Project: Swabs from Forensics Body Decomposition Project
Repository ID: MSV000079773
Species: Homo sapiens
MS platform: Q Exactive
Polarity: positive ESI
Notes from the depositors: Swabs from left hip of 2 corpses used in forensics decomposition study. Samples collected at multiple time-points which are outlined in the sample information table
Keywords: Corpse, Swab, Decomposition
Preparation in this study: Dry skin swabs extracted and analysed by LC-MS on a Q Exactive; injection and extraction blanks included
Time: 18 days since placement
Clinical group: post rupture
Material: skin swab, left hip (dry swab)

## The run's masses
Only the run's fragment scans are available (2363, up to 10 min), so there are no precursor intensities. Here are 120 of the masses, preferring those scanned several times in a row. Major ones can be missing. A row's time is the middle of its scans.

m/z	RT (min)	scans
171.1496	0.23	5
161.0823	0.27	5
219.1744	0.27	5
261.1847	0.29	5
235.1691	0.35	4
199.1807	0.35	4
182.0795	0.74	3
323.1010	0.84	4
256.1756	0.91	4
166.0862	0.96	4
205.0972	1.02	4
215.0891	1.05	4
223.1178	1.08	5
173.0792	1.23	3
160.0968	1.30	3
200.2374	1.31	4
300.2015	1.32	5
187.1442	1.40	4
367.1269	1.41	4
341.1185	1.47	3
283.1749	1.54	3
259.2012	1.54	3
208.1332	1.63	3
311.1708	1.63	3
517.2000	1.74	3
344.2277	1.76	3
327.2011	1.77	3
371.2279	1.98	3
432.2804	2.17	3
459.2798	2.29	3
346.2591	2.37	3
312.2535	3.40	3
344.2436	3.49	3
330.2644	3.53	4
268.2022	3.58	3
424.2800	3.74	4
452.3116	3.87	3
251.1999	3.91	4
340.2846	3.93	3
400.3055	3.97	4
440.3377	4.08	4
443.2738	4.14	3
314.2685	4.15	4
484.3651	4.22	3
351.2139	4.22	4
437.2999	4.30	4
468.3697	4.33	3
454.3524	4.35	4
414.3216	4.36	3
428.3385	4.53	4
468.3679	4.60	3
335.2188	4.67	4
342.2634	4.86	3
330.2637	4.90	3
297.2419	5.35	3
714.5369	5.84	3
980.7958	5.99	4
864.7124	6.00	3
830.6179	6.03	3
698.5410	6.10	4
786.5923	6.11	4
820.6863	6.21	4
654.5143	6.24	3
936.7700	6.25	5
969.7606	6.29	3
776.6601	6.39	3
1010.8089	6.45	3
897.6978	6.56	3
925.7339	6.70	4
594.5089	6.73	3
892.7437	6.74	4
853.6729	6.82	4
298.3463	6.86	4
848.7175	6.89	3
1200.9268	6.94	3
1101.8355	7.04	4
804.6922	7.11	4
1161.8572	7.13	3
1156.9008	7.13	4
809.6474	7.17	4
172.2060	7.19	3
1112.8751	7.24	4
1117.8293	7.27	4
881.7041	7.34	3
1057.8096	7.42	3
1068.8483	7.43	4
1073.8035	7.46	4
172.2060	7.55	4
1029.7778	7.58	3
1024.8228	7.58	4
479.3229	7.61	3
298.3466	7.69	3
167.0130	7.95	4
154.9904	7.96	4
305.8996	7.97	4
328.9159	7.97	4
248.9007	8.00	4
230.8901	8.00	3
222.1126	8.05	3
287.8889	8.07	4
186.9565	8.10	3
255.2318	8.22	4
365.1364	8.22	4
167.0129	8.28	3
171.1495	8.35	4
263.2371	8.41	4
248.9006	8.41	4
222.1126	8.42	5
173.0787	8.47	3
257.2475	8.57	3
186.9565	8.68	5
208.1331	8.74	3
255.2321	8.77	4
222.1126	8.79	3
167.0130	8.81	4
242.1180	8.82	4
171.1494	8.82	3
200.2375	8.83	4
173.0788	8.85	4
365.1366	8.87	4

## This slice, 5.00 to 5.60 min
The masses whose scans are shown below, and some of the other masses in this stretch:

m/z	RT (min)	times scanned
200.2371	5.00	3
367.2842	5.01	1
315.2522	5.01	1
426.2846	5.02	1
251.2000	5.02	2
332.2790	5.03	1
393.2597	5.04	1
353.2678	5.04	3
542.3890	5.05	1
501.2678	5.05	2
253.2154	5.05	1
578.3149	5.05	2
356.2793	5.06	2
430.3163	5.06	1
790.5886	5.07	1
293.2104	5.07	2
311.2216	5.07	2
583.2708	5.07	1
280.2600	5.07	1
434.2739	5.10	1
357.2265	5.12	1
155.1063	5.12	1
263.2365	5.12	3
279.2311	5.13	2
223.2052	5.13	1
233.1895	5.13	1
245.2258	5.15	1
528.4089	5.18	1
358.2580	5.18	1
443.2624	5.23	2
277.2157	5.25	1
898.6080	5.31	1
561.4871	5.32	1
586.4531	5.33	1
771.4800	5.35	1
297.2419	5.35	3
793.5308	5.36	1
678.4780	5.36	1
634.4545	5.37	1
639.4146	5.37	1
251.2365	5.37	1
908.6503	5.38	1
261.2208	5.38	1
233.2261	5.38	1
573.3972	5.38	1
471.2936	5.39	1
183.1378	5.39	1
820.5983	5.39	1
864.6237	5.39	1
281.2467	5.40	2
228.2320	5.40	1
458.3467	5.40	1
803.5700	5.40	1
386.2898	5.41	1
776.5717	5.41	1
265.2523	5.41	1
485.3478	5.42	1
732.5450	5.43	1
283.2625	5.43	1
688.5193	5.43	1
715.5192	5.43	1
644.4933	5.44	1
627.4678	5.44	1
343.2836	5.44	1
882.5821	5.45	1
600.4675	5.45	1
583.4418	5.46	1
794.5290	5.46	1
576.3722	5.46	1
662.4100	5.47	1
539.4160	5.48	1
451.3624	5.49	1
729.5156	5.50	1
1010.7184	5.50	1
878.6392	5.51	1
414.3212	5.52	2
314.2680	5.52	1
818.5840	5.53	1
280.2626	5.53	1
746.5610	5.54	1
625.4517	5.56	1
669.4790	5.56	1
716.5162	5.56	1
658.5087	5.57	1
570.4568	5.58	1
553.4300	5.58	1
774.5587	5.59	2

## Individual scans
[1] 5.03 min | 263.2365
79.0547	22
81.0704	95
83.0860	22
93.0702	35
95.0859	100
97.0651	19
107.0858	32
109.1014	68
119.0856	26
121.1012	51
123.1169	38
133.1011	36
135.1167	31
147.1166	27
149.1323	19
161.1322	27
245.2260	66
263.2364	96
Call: Ion formula C18H31O+; adduct and structure open.
Fragment ions: 263.2364 C18H31O+ (precursor); 245.2260 C18H29+ loss of H2O; 161.1322 C12H17+; 149.1323 C11H17+; 147.1166 C11H15+; 135.1167 C10H15+; 123.1169 C9H15+; 121.1012 C9H13+; 119.0856 C9H11+; 109.1014 C8H13+; 107.0858 C8H11+; 97.0651 C6H9O+; 95.0859 C7H11+; 93.0702 C7H9+; 83.0860 C6H11+; 81.0704 C6H9+; 79.0547 C6H7+

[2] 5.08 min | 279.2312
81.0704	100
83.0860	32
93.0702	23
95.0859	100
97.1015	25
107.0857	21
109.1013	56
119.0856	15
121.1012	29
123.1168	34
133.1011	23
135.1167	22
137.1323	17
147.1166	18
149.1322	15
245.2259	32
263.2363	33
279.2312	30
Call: Ion formula C18H31O2+; adduct and structure open. Class: Fatty Acyls.
Fragment ions: 279.2312 C18H31O2+ (precursor); 149.1322 C11H17+; 147.1166 C11H15+; 137.1323 C10H17+; 135.1167 C10H15+; 123.1168 C9H15+; 121.1012 C9H13+; 119.0856 C9H11+; 109.1013 C8H13+; 107.0857 C8H11+; 97.1015 C7H13+; 95.0859 C7H11+; 93.0702 C7H9+; 83.0860 C6H11+; 81.0704 C6H9+

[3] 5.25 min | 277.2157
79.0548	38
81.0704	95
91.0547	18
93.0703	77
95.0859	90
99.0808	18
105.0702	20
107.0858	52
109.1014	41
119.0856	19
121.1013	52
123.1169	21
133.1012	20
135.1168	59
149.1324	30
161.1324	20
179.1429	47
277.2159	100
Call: Ion formula C18H29O2+; adduct and structure open.
Fragment ions: 277.2159 C18H29O2+ (precursor); 179.1429 C12H19O+ loss of C6H10O; 161.1324 C12H17+; 149.1324 C11H17+; 135.1168 C10H15+; 123.1169 C9H15+; 121.1013 C9H13+; 119.0856 C9H11+; 109.1014 C8H13+; 107.0858 C8H11+; 105.0702 C8H9+; 99.0808 C6H11O+; 95.0859 C7H11+; 93.0703 C7H9+; 91.0547 C7H7+; 81.0704 C6H9+; 79.0548 C6H7+

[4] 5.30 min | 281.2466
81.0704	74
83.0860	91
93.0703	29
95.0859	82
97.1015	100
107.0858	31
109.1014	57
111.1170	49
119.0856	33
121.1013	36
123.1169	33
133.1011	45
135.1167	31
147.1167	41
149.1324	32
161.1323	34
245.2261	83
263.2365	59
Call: Ion formula C18H33O2+; adduct and structure open. Class: Fatty Acyls.
Fragment ions: 263.2365 C18H31O+ loss of H2O; 245.2261 C18H29+ loss of 2 H2O; 149.1324 C11H17+; 147.1167 C11H15+; 135.1167 C10H15+; 123.1169 C9H15+; 121.1013 C9H13+; 119.0856 C9H11+; 111.1170 C8H15+; 109.1014 C8H13+; 107.0858 C8H11+; 97.1015 C7H13+; 95.0859 C7H11+; 93.0703 C7H9+; 83.0860 C6H11+; 81.0704 C6H9+

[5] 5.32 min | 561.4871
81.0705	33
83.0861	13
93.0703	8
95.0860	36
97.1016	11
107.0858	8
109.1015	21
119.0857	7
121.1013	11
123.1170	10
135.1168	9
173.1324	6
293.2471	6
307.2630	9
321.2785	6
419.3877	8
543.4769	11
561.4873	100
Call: Ion formula C36H65O4+; adduct and structure open. Class: Fatty Acyls.
Fragment ions: 561.4873 C36H65O4+ (precursor); 543.4769 C36H63O3+ loss of H2O; 419.3877 C28H51O2+; 321.2785 C21H37O2+; 307.2630 C20H35O2+; 293.2471 C19H33O2+; 173.1324 C13H17+; 135.1168 C10H15+; 123.1170 C9H15+; 121.1013 C9H13+; 119.0857 C9H11+; 109.1015 C8H13+; 107.0858 C8H11+; 97.1016 C7H13+; 95.0860 C7H11+; 93.0703 C7H9+; 83.0861 C6H11+; 81.0705 C6H9+

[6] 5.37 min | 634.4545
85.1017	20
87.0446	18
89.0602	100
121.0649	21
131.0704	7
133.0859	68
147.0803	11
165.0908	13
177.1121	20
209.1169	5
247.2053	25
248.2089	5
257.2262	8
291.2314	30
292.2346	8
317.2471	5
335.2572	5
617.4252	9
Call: [M+NH4]+ of C33H60O10. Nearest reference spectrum Nonoxynol-9, CCCCCCCCCc1ccc(OCCOCCOCCOCCOCCOCCOCCOCCOCCO)cc1; the fit is partial, so an isomer is as likely. Class: Phenol ethers.
Fragment ions: 617.4252 C33H61O10+ loss of NH3; 335.2572 C21H35O3+; 291.2314 C19H31O2+; 247.2053 C17H27O+; 209.1169 C12H17O3+; 177.1121 C8H17O4+; 165.0908 C10H13O2+; 147.0803 C10H11O+; 131.0704 C6H11O3+; 121.0649 C8H9O+; 89.0602 C4H9O2+; 87.0446 C4H7O2+; 85.1017 C6H13+

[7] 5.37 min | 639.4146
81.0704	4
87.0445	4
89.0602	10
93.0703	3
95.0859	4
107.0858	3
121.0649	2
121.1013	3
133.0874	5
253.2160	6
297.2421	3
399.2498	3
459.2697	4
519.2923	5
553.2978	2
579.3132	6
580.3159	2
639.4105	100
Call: By mass alone: 121.1013 C9H13+, 121.0649 C8H9O+, 107.0858 C8H11+, 95.0859 C7H11+, 93.0703 C7H9+, 89.0602 C4H9O2+, 87.0445 C4H7O2+, 81.0704 C6H9+. Possible markers: 89.0602 (polyethylene glycol unit).

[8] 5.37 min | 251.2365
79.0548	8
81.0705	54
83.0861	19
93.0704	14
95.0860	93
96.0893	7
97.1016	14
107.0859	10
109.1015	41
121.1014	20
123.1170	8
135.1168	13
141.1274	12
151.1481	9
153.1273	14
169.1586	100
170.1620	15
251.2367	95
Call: Ion formula C17H31O+; adduct and structure open. Class: Organooxygen compounds.
Fragment ions: 251.2367 C17H31O+ (precursor); 169.1586 C11H21O+ loss of C6H10; 153.1273 C10H17O+ loss of C7H14; 151.1481 C11H19+; 141.1274 C9H17O+; 135.1168 C10H15+; 123.1170 C9H15+; 121.1014 C9H13+; 109.1015 C8H13+; 107.0859 C8H11+; 97.1016 C7H13+; 95.0860 C7H11+; 93.0704 C7H9+; 83.0861 C6H11+; 81.0705 C6H9+; 79.0548 C6H7+

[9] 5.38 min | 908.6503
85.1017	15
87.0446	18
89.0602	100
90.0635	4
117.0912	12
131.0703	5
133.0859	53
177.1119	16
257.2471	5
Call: Ion C44H94NO17+, likely [M+NH4]+ of C44H90O17; structure open. Class: Organooxygen compounds.
Fragment ions: 257.2471 C16H33O2+; 177.1119 C8H17O4+; 131.0703 C6H11O3+; 117.0912 C6H13O2+; 89.0602 C4H9O2+; 87.0446 C4H7O2+; 85.1017 C6H13+

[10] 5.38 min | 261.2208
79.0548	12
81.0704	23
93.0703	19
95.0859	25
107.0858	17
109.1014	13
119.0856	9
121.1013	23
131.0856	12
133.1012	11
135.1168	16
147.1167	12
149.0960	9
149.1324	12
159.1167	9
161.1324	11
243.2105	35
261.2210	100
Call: Ion formula C18H29O+; adduct and structure open.
Fragment ions: 261.2210 C18H29O+ (precursor); 243.2105 C18H27+ loss of H2O; 161.1324 C12H17+; 159.1167 C12H15+; 149.1324 C11H17+; 149.0960 C10H13O+; 147.1167 C11H15+; 135.1168 C10H15+; 131.0856 C10H11+; 121.1013 C9H13+; 119.0856 C9H11+; 109.1014 C8H13+; 107.0858 C8H11+; 95.0859 C7H11+; 93.0703 C7H9+; 81.0704 C6H9+; 79.0548 C6H7+

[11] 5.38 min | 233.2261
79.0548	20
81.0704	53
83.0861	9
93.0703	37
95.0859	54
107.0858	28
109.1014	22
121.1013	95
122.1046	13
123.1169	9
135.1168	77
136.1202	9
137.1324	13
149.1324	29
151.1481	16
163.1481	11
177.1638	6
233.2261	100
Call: Ion formula C17H29+; adduct and structure open.
Fragment ions: 233.2261 C17H29+ (precursor); 177.1638 C13H21+ loss of C4H8; 163.1481 C12H19+ loss of C5H10; 151.1481 C11H19+ loss of C6H10; 149.1324 C11H17+ loss of C6H12; 137.1324 C10H17+ loss of C7H12; 135.1168 C10H15+ loss of C7H14; 123.1169 C9H15+; 121.1013 C9H13+; 109.1014 C8H13+; 107.0858 C8H11+; 95.0859 C7H11+; 93.0703 C7H9+; 83.0861 C6H11+; 81.0704 C6H9+; 79.0548 C6H7+

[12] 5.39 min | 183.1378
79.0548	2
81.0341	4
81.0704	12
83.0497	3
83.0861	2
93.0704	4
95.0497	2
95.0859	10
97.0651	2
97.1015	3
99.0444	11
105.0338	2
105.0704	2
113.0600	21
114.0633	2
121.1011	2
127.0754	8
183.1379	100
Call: Ion formula C11H19O2+; adduct and structure open.
Fragment ions: 183.1379 C11H19O2+ (precursor); 127.0754 C7H11O2+ loss of C4H8; 121.1011 C9H13+ loss of C2H6O2; 113.0600 C6H9O2+ loss of C5H10; 105.0704 C8H9+; 99.0444 C5H7O2+ loss of C6H12; 97.1015 C7H13+ loss of C4H6O2; 97.0651 C6H9O+ loss of C5H10O; 95.0859 C7H11+ loss of C4H8O2; 95.0497 C6H7O+ loss of C5H12O; 93.0704 C7H9+ loss of C4H10O2; 83.0861 C6H11+; 83.0497 C5H7O+; 81.0704 C6H9+; 81.0341 C5H5O+; 79.0548 C6H7+

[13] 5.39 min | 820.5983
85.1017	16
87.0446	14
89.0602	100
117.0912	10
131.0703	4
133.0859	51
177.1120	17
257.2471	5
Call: [M+NH4]+ of C40H82O15; a weak lead is CCCCCCCCCCCCOCCOCCOCCOCCOCCOCCOCCOCCOCCOCCOCCOCCOCCOCCO or something close to it. Class: Organooxygen compounds.
Fragment ions: 257.2471 C16H33O2+; 177.1120 C8H17O4+; 131.0703 C6H11O3+; 117.0912 C6H13O2+; 89.0602 C4H9O2+; 87.0446 C4H7O2+; 85.1017 C6H13+

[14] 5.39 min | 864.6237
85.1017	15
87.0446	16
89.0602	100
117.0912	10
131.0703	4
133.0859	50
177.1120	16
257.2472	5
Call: Ion C42H90NO16+, likely [M+NH4]+ of C42H86O16; structure open. Class: Organooxygen compounds.
Fragment ions: 257.2472 C16H33O2+; 177.1120 C8H17O4+; 131.0703 C6H11O3+; 117.0912 C6H13O2+; 89.0602 C4H9O2+; 87.0446 C4H7O2+; 85.1017 C6H13+

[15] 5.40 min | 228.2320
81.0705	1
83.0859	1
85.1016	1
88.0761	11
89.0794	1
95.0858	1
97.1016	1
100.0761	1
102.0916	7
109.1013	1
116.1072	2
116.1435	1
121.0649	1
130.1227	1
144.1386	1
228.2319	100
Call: [M+H]+ of C14H29NO; probably Tetradecanamide, CCCCCCCCCCCCCC(N)=O or a near isomer. Class: Fatty Acyls.
Fragment ions: 228.2319 C14H30NO+ (precursor); 144.1386 C8H18NO+ loss of C6H12; 130.1227 C7H16NO+ loss of C7H14; 116.1435 C7H18N+; 116.1072 C6H14NO+; 109.1013 C8H13+; 102.0916 C5H12NO+; 100.0761 C5H10NO+; 97.1016 C7H13+; 95.0858 C7H11+; 88.0761 C4H10NO+; 85.1016 C6H13+; 83.0859 C6H11+; 81.0705 C6H9+

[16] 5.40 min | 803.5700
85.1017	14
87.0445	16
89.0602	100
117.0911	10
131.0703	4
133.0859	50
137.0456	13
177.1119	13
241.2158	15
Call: Comes out with scan 13, and the two masses fit one molecule, C40H82O15, as [M+NH4]+ there and [M+H]+ here. The ion is then C40H83O15+.
Fragment ions: 241.2158 C15H29O2+; 177.1119 C8H17O4+; 137.0456 C4H9O5+; 131.0703 C6H11O3+; 117.0911 C6H13O2+; 89.0602 C4H9O2+; 87.0445 C4H7O2+; 85.1017 C6H13+

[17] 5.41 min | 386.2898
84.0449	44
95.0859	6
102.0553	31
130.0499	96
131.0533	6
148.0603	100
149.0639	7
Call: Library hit: CCCCCCCCCCCCCCCC(=O)NC(CCC(=O)O)C(=O)O; C21H39NO5; [M+H]+. Chain isomers are possible.
Fragment ions: 148.0603 C5H10NO4+; 130.0499 C5H8NO3+; 102.0553 C4H8NO2+; 95.0859 C7H11+; 84.0449 C4H6NO+

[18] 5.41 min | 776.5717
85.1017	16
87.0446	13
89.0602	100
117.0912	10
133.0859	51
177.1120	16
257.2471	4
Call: Ion C38H82NO14+, likely [M+NH4]+ of C38H78O14; structure open. Class: Organooxygen compounds.
Fragment ions: 257.2471 C16H33O2+; 177.1120 C8H17O4+; 117.0912 C6H13O2+; 89.0602 C4H9O2+; 87.0446 C4H7O2+; 85.1017 C6H13+

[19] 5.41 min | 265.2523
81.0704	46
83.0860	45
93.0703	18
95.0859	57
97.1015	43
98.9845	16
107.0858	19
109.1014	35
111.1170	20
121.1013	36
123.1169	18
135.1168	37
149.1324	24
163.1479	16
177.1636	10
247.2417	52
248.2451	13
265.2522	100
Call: Ion formula C18H33O+; adduct and structure open.
Fragment ions: 265.2522 C18H33O+ (precursor); 247.2417 C18H31+ loss of H2O; 177.1636 C13H21+ loss of C5H12O; 163.1479 C12H19+; 149.1324 C11H17+; 135.1168 C10H15+; 123.1169 C9H15+; 121.1013 C9H13+; 111.1170 C8H15+; 109.1014 C8H13+; 107.0858 C8H11+; 97.1015 C7H13+; 95.0859 C7H11+; 93.0703 C7H9+; 83.0860 C6H11+; 81.0704 C6H9+

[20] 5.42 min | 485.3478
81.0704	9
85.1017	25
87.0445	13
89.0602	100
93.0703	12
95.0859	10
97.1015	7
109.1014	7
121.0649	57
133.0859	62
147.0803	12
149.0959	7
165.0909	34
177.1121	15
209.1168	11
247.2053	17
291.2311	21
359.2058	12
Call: [M+H]+ of C27H48O7; a weak lead is CCCCCCCCCc1ccc(OCCOCCOCCOCCOCCOCCO)cc1 or something close to it. Class: Benzene and substituted derivatives.
Fragment ions: 359.2058 C18H31O7+; 291.2311 C19H31O2+; 247.2053 C17H27O+; 209.1168 C12H17O3+; 165.0909 C10H13O2+; 149.0959 C10H13O+; 147.0803 C10H11O+; 121.0649 C8H9O+; 109.1014 C8H13+; 97.1015 C7H13+; 95.0859 C7H11+; 93.0703 C7H9+; 87.0445 C4H7O2+; 85.1017 C6H13+; 81.0704 C6H9+
Chance of each structure for C27H48O7 [M+H]+: CCCCCCCCCc1ccc(OCCOCCOCCOCCOCCOCCO)cc1 0.12; CCCCCCC(C)(C)c1ccc(OCCOCCOCCOCCOCCOCCO)cc1 0.12; something else 0.76

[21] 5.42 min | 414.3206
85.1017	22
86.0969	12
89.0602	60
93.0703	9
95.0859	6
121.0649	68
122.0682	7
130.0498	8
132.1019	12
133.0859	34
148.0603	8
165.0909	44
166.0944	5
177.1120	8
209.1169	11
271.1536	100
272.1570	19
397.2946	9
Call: Ion formula C23H44NO5+; adduct and structure open.
Fragment ions: 397.2946 C23H41O5+ loss of NH3; 271.1536 C14H23O5+; 209.1169 C12H17O3+; 165.0909 C10H13O2+; 121.0649 C8H9O+; 95.0859 C7H11+; 93.0703 C7H9+; 85.1017 C6H13+

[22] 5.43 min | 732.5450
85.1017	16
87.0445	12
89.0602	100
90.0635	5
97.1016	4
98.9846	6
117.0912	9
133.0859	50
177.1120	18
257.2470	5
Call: [M+NH4]+ of C36H74O13; a weak lead is CCCCCCCCCCCCOCCOCCOCCOCCOCCOCCOCCOCCOCCOCCOCCOCCO or something close to it. Class: Organooxygen compounds.
Fragment ions: 257.2470 C16H33O2+; 177.1120 C8H17O4+; 117.0912 C6H13O2+; 97.1016 C7H13+; 89.0602 C4H9O2+; 87.0445 C4H7O2+; 85.1017 C6H13+

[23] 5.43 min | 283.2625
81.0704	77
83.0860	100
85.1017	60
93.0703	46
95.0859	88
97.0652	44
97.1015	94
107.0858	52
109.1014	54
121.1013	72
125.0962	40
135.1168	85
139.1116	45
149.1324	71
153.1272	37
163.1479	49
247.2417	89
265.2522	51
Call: Ion formula C18H35O2+; adduct and structure open.
Fragment ions: 265.2522 C18H33O+ loss of H2O; 247.2417 C18H31+ loss of 2 H2O; 153.1272 C10H17O+; 149.1324 C11H17+; 139.1116 C9H15O+; 135.1168 C10H15+; 125.0962 C8H13O+; 121.1013 C9H13+; 109.1014 C8H13+; 107.0858 C8H11+; 97.1015 C7H13+; 97.0652 C6H9O+; 95.0859 C7H11+; 93.0703 C7H9+; 85.1017 C6H13+; 83.0860 C6H11+; 81.0704 C6H9+

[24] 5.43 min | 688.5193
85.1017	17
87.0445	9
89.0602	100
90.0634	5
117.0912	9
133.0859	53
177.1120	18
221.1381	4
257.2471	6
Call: Level 3: related to the [M+NH4]+ ion of Polidocanol, CCCCCCCCCCCCOCCOCCOCCOCCOCCOCCOCCOCCOCCO, with +C4H8O2 (+88.0524 Da). So [M+NH4]+ of C34H70O12. Treat the relationship as a lead only.
Fragment ions: 257.2471 C16H33O2+; 221.1381 C10H21O5+; 177.1120 C8H17O4+; 117.0912 C6H13O2+; 89.0602 C4H9O2+; 87.0445 C4H7O2+; 85.1017 C6H13+

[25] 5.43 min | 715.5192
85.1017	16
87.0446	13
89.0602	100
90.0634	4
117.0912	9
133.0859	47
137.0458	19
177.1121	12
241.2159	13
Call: Appears at about the same time as scan 22, and the two masses fit one molecule, C36H74O13, as [M+NH4]+ there and [M+H]+ here. That would make the ion C36H75O13+.
Fragment ions: 241.2159 C15H29O2+; 177.1121 C8H17O4+; 117.0912 C6H13O2+; 89.0602 C4H9O2+; 87.0446 C4H7O2+; 85.1017 C6H13+

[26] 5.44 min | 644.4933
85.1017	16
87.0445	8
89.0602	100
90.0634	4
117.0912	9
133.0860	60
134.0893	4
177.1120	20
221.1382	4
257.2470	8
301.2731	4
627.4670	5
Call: Level 3: related to the [M+NH4]+ ion of Polidocanol, CCCCCCCCCCCCOCCOCCOCCOCCOCCOCCOCCOCCOCCO, with +C2H4O (+44.0262 Da). Formula C32H66O11, [M+NH4]+. The link is tentative.
Fragment ions: 627.4670 C32H67O11+ loss of NH3; 301.2731 C18H37O3+; 257.2470 C16H33O2+; 221.1382 C10H21O5+; 177.1120 C8H17O4+; 117.0912 C6H13O2+; 89.0602 C4H9O2+; 87.0445 C4H7O2+; 85.1017 C6H13+

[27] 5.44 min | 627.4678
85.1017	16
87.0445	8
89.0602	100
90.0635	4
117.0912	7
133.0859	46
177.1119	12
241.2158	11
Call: Appears at about the same time as scan 26, and the two masses fit one molecule, C32H66O11, as [M+NH4]+ there and [M+H]+ here. [M+H]+ of C32H66O11; a weak lead is CCCCCCCCCCCCOCCOCCOCCOCCOCCOCCOCCOCCOCCOCCO or something close to it. Class: Organooxygen compounds.
Fragment ions: 241.2158 C15H29O2+; 177.1119 C8H17O4+; 117.0912 C6H13O2+; 89.0602 C4H9O2+; 87.0445 C4H7O2+; 85.1017 C6H13+

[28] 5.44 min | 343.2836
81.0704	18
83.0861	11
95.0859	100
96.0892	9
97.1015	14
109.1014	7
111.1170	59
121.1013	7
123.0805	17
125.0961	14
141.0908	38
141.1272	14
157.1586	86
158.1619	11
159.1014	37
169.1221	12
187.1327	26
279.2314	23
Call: Ion C20H39O4+, likely [M+H]+ of C20H38O4; structure open.
Fragment ions: 279.2314 C18H31O2+; 187.1327 C10H19O3+; 169.1221 C10H17O2+; 159.1014 C8H15O3+; 157.1586 C10H21O+; 141.1272 C9H17O+; 141.0908 C8H13O2+; 125.0961 C8H13O+; 123.0805 C8H11O+; 121.1013 C9H13+; 111.1170 C8H15+; 109.1014 C8H13+; 97.1015 C7H13+; 95.0859 C7H11+; 83.0861 C6H11+; 81.0704 C6H9+

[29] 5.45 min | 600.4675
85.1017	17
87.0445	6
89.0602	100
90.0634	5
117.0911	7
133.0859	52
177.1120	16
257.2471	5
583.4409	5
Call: Ion C30H66NO10+, likely [M+NH4]+ of C30H62O10; structure open.
Fragment ions: 583.4409 C30H63O10+ loss of NH3; 257.2471 C16H33O2+; 177.1120 C8H17O4+; 117.0911 C6H13O2+; 89.0602 C4H9O2+; 87.0445 C4H7O2+; 85.1017 C6H13+
Chance of each structure for C30H62O10 [M+NH4]+: CCCCCCCCCCOCC(C)OCC(C)OCCOCCOCCOCCOCCOCCOCCO 0.51; Polidocanol, CCCCCCCCCCCCOCCOCCOCCOCCOCCOCCOCCOCCOCCO 0.03; something else 0.46

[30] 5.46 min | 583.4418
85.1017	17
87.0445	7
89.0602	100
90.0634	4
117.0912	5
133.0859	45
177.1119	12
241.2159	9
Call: Comes out with scan 29, and the two masses fit one molecule, C30H62O10, as [M+NH4]+ there and [M+H]+ here. [M+H]+ of C30H62O10; probably Polidocanol, CCCCCCCCCCCCOCCOCCOCCOCCOCCOCCOCCOCCOCCO or a near isomer. Class: Organooxygen compounds.
Fragment ions: 241.2159 C15H29O2+; 177.1119 C8H17O4+; 117.0912 C6H13O2+; 89.0602 C4H9O2+; 87.0445 C4H7O2+; 85.1017 C6H13+

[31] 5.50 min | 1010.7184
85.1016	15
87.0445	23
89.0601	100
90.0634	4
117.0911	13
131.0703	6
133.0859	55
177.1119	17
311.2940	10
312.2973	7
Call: Ion C49H104NO19+, likely [M+NH4]+ of C49H100O19; structure open.
Fragment ions: 311.2940 C20H39O2+; 177.1119 C8H17O4+; 131.0703 C6H11O3+; 117.0911 C6H13O2+; 89.0601 C4H9O2+; 87.0445 C4H7O2+; 85.1016 C6H13+
Chance of each structure for C49H100O19 [M+NH4]+: CCCCCCCCCCOCC(C)OCC(C)OCC(C)OCCOCCOCCOCCOCCOCCOCCOCCOCCOCCOCCOCCOCCOCCOCCO (in silico) 0.16; CCCCCCCCCCCCCOCCOCCOCCOCCOCCOCCOCCOCCOCCOCCOCCOCCOCCOCCOCCOCCOCCOCCO 0.04; CC(C)CCCCCCCCCCOCCOCCOCCOCCOCCOCCOCCOCCOCCOCCOCCOCCOCCOCCOCCOCCOCCOCCO 0.03; something else 0.77

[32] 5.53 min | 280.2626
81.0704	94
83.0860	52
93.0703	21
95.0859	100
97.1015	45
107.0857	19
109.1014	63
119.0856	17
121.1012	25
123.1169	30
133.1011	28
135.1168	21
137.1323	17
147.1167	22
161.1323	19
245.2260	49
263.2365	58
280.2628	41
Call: Likely the lipid FA 18:2 amide (C18H33NO, [M+H]+).
Fragment ions: 280.2628 C18H34NO+ (precursor); 263.2365 C18H31O+ loss of NH3; 245.2260 C18H29+ loss of H2O + NH3; 147.1167 C11H15+; 137.1323 C10H17+; 135.1168 C10H15+; 123.1169 C9H15+; 121.1012 C9H13+; 119.0856 C9H11+; 109.1014 C8H13+; 107.0857 C8H11+; 97.1015 C7H13+; 95.0859 C7H11+; 93.0703 C7H9+; 83.0860 C6H11+; 81.0704 C6H9+

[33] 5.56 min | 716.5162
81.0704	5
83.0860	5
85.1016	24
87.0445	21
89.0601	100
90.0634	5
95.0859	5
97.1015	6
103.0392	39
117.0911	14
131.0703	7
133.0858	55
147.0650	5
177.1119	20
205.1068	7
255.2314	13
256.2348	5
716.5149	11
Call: Ion C35H74NO13+, likely [M+NH4]+ of C35H70O13; structure open.
Fragment ions: 716.5149 C35H74NO13+ (precursor); 255.2314 C16H31O2+; 205.1068 C9H17O5+; 177.1119 C8H17O4+; 147.0650 C6H11O4+; 131.0703 C6H11O3+; 117.0911 C6H13O2+; 103.0392 C4H7O3+; 97.1015 C7H13+; 95.0859 C7H11+; 89.0601 C4H9O2+; 87.0445 C4H7O2+; 85.1016 C6H13+; 83.0860 C6H11+; 81.0704 C6H9+
Chance of each structure for C35H70O13 [M+NH4]+: CCCCCCCCCCCCCOCCOCCOCCOCCOCCOCCOCCOCCOCCOCCOCC(=O)O 0.49; something else 0.51

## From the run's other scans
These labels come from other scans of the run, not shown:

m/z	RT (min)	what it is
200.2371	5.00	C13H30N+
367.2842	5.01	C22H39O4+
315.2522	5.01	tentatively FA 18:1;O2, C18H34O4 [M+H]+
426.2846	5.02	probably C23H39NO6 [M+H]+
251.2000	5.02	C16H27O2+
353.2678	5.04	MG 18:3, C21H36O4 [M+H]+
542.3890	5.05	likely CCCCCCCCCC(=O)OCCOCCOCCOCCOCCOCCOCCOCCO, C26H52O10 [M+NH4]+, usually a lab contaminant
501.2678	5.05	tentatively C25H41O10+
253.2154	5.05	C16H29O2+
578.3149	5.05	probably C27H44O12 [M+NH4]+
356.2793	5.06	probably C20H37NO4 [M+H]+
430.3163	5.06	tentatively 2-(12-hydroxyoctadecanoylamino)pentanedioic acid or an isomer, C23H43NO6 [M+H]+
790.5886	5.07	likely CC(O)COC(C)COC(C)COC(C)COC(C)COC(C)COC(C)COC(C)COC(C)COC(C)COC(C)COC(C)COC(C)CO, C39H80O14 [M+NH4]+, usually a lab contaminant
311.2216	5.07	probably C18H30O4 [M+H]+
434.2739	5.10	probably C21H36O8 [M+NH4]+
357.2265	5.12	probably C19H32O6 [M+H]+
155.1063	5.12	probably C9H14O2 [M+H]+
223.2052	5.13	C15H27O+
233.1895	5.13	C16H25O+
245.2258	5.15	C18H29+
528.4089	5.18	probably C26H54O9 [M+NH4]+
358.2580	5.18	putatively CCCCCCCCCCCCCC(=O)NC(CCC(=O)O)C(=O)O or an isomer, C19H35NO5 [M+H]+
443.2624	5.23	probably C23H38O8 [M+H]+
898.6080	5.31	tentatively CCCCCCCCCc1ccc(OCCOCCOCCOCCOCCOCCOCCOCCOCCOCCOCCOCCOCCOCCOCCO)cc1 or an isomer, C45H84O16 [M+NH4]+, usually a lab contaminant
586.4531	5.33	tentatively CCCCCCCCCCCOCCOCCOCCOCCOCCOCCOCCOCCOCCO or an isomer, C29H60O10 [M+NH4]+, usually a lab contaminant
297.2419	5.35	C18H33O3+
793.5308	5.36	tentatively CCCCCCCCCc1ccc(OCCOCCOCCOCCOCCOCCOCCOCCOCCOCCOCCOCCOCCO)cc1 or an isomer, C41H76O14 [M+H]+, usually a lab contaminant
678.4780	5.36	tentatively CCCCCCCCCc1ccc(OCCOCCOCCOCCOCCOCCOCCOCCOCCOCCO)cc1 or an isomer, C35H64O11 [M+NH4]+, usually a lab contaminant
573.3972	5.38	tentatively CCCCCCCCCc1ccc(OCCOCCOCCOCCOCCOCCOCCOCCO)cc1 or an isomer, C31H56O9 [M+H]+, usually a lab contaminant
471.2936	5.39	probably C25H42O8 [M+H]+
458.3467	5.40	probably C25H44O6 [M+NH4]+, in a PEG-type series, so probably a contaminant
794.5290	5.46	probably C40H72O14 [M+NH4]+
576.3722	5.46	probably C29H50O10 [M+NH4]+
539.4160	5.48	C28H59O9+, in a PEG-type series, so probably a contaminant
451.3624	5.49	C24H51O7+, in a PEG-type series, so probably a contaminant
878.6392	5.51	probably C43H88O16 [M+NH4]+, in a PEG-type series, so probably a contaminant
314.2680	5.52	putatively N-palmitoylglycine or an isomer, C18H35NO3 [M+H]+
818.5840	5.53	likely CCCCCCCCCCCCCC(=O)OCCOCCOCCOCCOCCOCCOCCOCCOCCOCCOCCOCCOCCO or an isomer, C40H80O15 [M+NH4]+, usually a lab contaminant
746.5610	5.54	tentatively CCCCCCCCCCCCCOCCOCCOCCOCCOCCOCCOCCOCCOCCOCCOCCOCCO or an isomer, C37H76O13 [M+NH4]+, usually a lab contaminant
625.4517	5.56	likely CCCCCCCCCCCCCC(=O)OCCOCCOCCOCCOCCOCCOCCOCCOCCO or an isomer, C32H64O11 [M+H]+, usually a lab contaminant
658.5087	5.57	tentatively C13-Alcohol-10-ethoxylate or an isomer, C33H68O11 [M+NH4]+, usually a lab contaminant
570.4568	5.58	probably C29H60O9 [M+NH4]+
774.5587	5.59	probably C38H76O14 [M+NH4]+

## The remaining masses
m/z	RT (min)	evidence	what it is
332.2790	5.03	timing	probably [M+NH4]+ of the molecule that gives 315.2522 (tentatively FA 18:1;O2)
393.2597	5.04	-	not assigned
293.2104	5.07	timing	probably [M+H-H2O]+ of the molecule that gives 311.2216 (C18H30O4)
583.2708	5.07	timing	probably [M+Na]+ of the molecule that gives 578.3149 (C27H44O12)
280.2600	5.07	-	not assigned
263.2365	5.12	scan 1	C18H31O+
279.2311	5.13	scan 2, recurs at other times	C18H31O2+ (perhaps background, or a peak's tail)
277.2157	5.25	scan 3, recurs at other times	C18H29O2+ (perhaps background, or a peak's tail)
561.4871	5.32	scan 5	C36H65O4+
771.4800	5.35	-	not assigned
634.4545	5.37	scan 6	tentatively Nonoxynol-9 or an isomer, C33H60O10 [M+NH4]+, usually a lab contaminant
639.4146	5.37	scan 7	not assigned
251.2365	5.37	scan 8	C17H31O+
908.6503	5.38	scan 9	probably C44H90O17 [M+NH4]+, in a PEG-type series, so probably a contaminant
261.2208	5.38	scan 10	C18H29O+
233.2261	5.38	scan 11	C17H29+
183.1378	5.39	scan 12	C11H19O2+
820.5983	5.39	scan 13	tentatively CCCCCCCCCCCCOCCOCCOCCOCCOCCOCCOCCOCCOCCOCCOCCOCCOCCOCCO or an isomer, C40H82O15 [M+NH4]+, usually a lab contaminant
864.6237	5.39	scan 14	probably C42H86O16 [M+NH4]+, in a PEG-type series, so probably a contaminant
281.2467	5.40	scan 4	C18H33O2+
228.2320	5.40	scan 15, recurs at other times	likely Tetradecanamide or an isomer, C14H29NO [M+H]+, usually a lab contaminant (perhaps background, or a peak's tail)
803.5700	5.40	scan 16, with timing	probably [M+H]+ of the molecule that gives 820.5983 (C40H82O15), usually a lab contaminant
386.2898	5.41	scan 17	putatively CCCCCCCCCCCCCCCC(=O)NC(CCC(=O)O)C(=O)O or an isomer, C21H39NO5 [M+H]+
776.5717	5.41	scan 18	probably C38H78O14 [M+NH4]+, in a PEG-type series, so probably a contaminant
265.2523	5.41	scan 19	C18H33O+
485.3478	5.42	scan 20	tentatively CCCCCCCCCc1ccc(OCCOCCOCCOCCOCCOCCO)cc1 or an isomer, C27H48O7 [M+H]+, usually a lab contaminant
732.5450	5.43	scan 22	tentatively CCCCCCCCCCCCOCCOCCOCCOCCOCCOCCOCCOCCOCCOCCOCCOCCO or an isomer, C36H74O13 [M+NH4]+, usually a lab contaminant
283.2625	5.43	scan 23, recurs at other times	C18H35O2+ (perhaps background, or a peak's tail)
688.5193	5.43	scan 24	probably C34H70O12 [M+NH4]+, in a PEG-type series, so probably a contaminant
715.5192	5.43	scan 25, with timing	probably [M+H]+ of the molecule that gives 732.5450 (C36H74O13), usually a lab contaminant
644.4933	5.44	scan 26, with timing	probably [M+NH4]+ of the molecule that gives 627.4678 (tentatively CCCCCCCCCCCCOCCOCCOCCOCCOCCOCCOCCOCCOCCOCCO or an isomer), usually a lab contaminant
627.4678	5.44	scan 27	tentatively CCCCCCCCCCCCOCCOCCOCCOCCOCCOCCOCCOCCOCCOCCO or an isomer, C32H66O11 [M+H]+, usually a lab contaminant
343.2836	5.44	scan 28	probably C20H38O4 [M+H]+
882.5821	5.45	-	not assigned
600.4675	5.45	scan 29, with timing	probably [M+NH4]+ of the molecule that gives 583.4418 (likely Polidocanol or an isomer), usually a lab contaminant
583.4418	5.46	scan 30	likely Polidocanol or an isomer, C30H62O10 [M+H]+, usually a lab contaminant
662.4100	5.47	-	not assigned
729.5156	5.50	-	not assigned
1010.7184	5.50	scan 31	probably C49H100O19 [M+NH4]+, in a PEG-type series, so probably a contaminant
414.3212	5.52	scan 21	C23H44NO5+, in a PEG-type series, so probably a contaminant
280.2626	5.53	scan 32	likely FA 18:2 amide, C18H33NO [M+H]+
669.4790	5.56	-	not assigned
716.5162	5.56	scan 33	probably C35H70O13 [M+NH4]+
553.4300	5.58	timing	probably [M+H]+ of the molecule that gives 570.4568 (C29H60O9)

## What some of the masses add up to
- At 5.01 min, 2 masses probably come from one molecule, tentatively FA 18:1;O2 (C18H34O4): 315.2522 [M+H]+ and 332.2790 [M+NH4]+.
- At 5.05 min, 2 masses probably come from one molecule, C27H44O12: 578.3149 [M+NH4]+ and 583.2708 [M+Na]+.
- At 5.07 min, 2 masses probably come from one molecule, C18H30O4: 311.2216 [M+H]+ and 293.2104 [M+H-H2O]+.
- At 5.39 min, 2 masses probably come from one molecule, tentatively CCCCCCCCCCCCOCCOCCOCCOCCOCCOCCOCCOCCOCCOCCOCCOCCOCCOCCO or an isomer (C40H82O15), usually a lab contaminant: 820.5983 [M+NH4]+ and 803.5700 [M+H]+.
- At 5.43 min, 2 masses probably come from one molecule, tentatively CCCCCCCCCCCCOCCOCCOCCOCCOCCOCCOCCOCCOCCOCCOCCOCCO or an isomer (C36H74O13), usually a lab contaminant: 732.5450 [M+NH4]+ and 715.5192 [M+H]+.
- At 5.44 min, 2 masses probably come from one molecule, tentatively CCCCCCCCCCCCOCCOCCOCCOCCOCCOCCOCCOCCOCCOCCO or an isomer (C32H66O11), usually a lab contaminant: 627.4678 [M+H]+ and 644.4933 [M+NH4]+.
- At 5.46 min, 2 masses probably come from one molecule, likely Polidocanol or an isomer (C30H62O10), usually a lab contaminant: 583.4418 [M+H]+ and 600.4675 [M+NH4]+.
- At 5.58 min, 2 masses probably come from one molecule, C29H60O9: 570.4568 [M+NH4]+ and 553.4300 [M+H]+.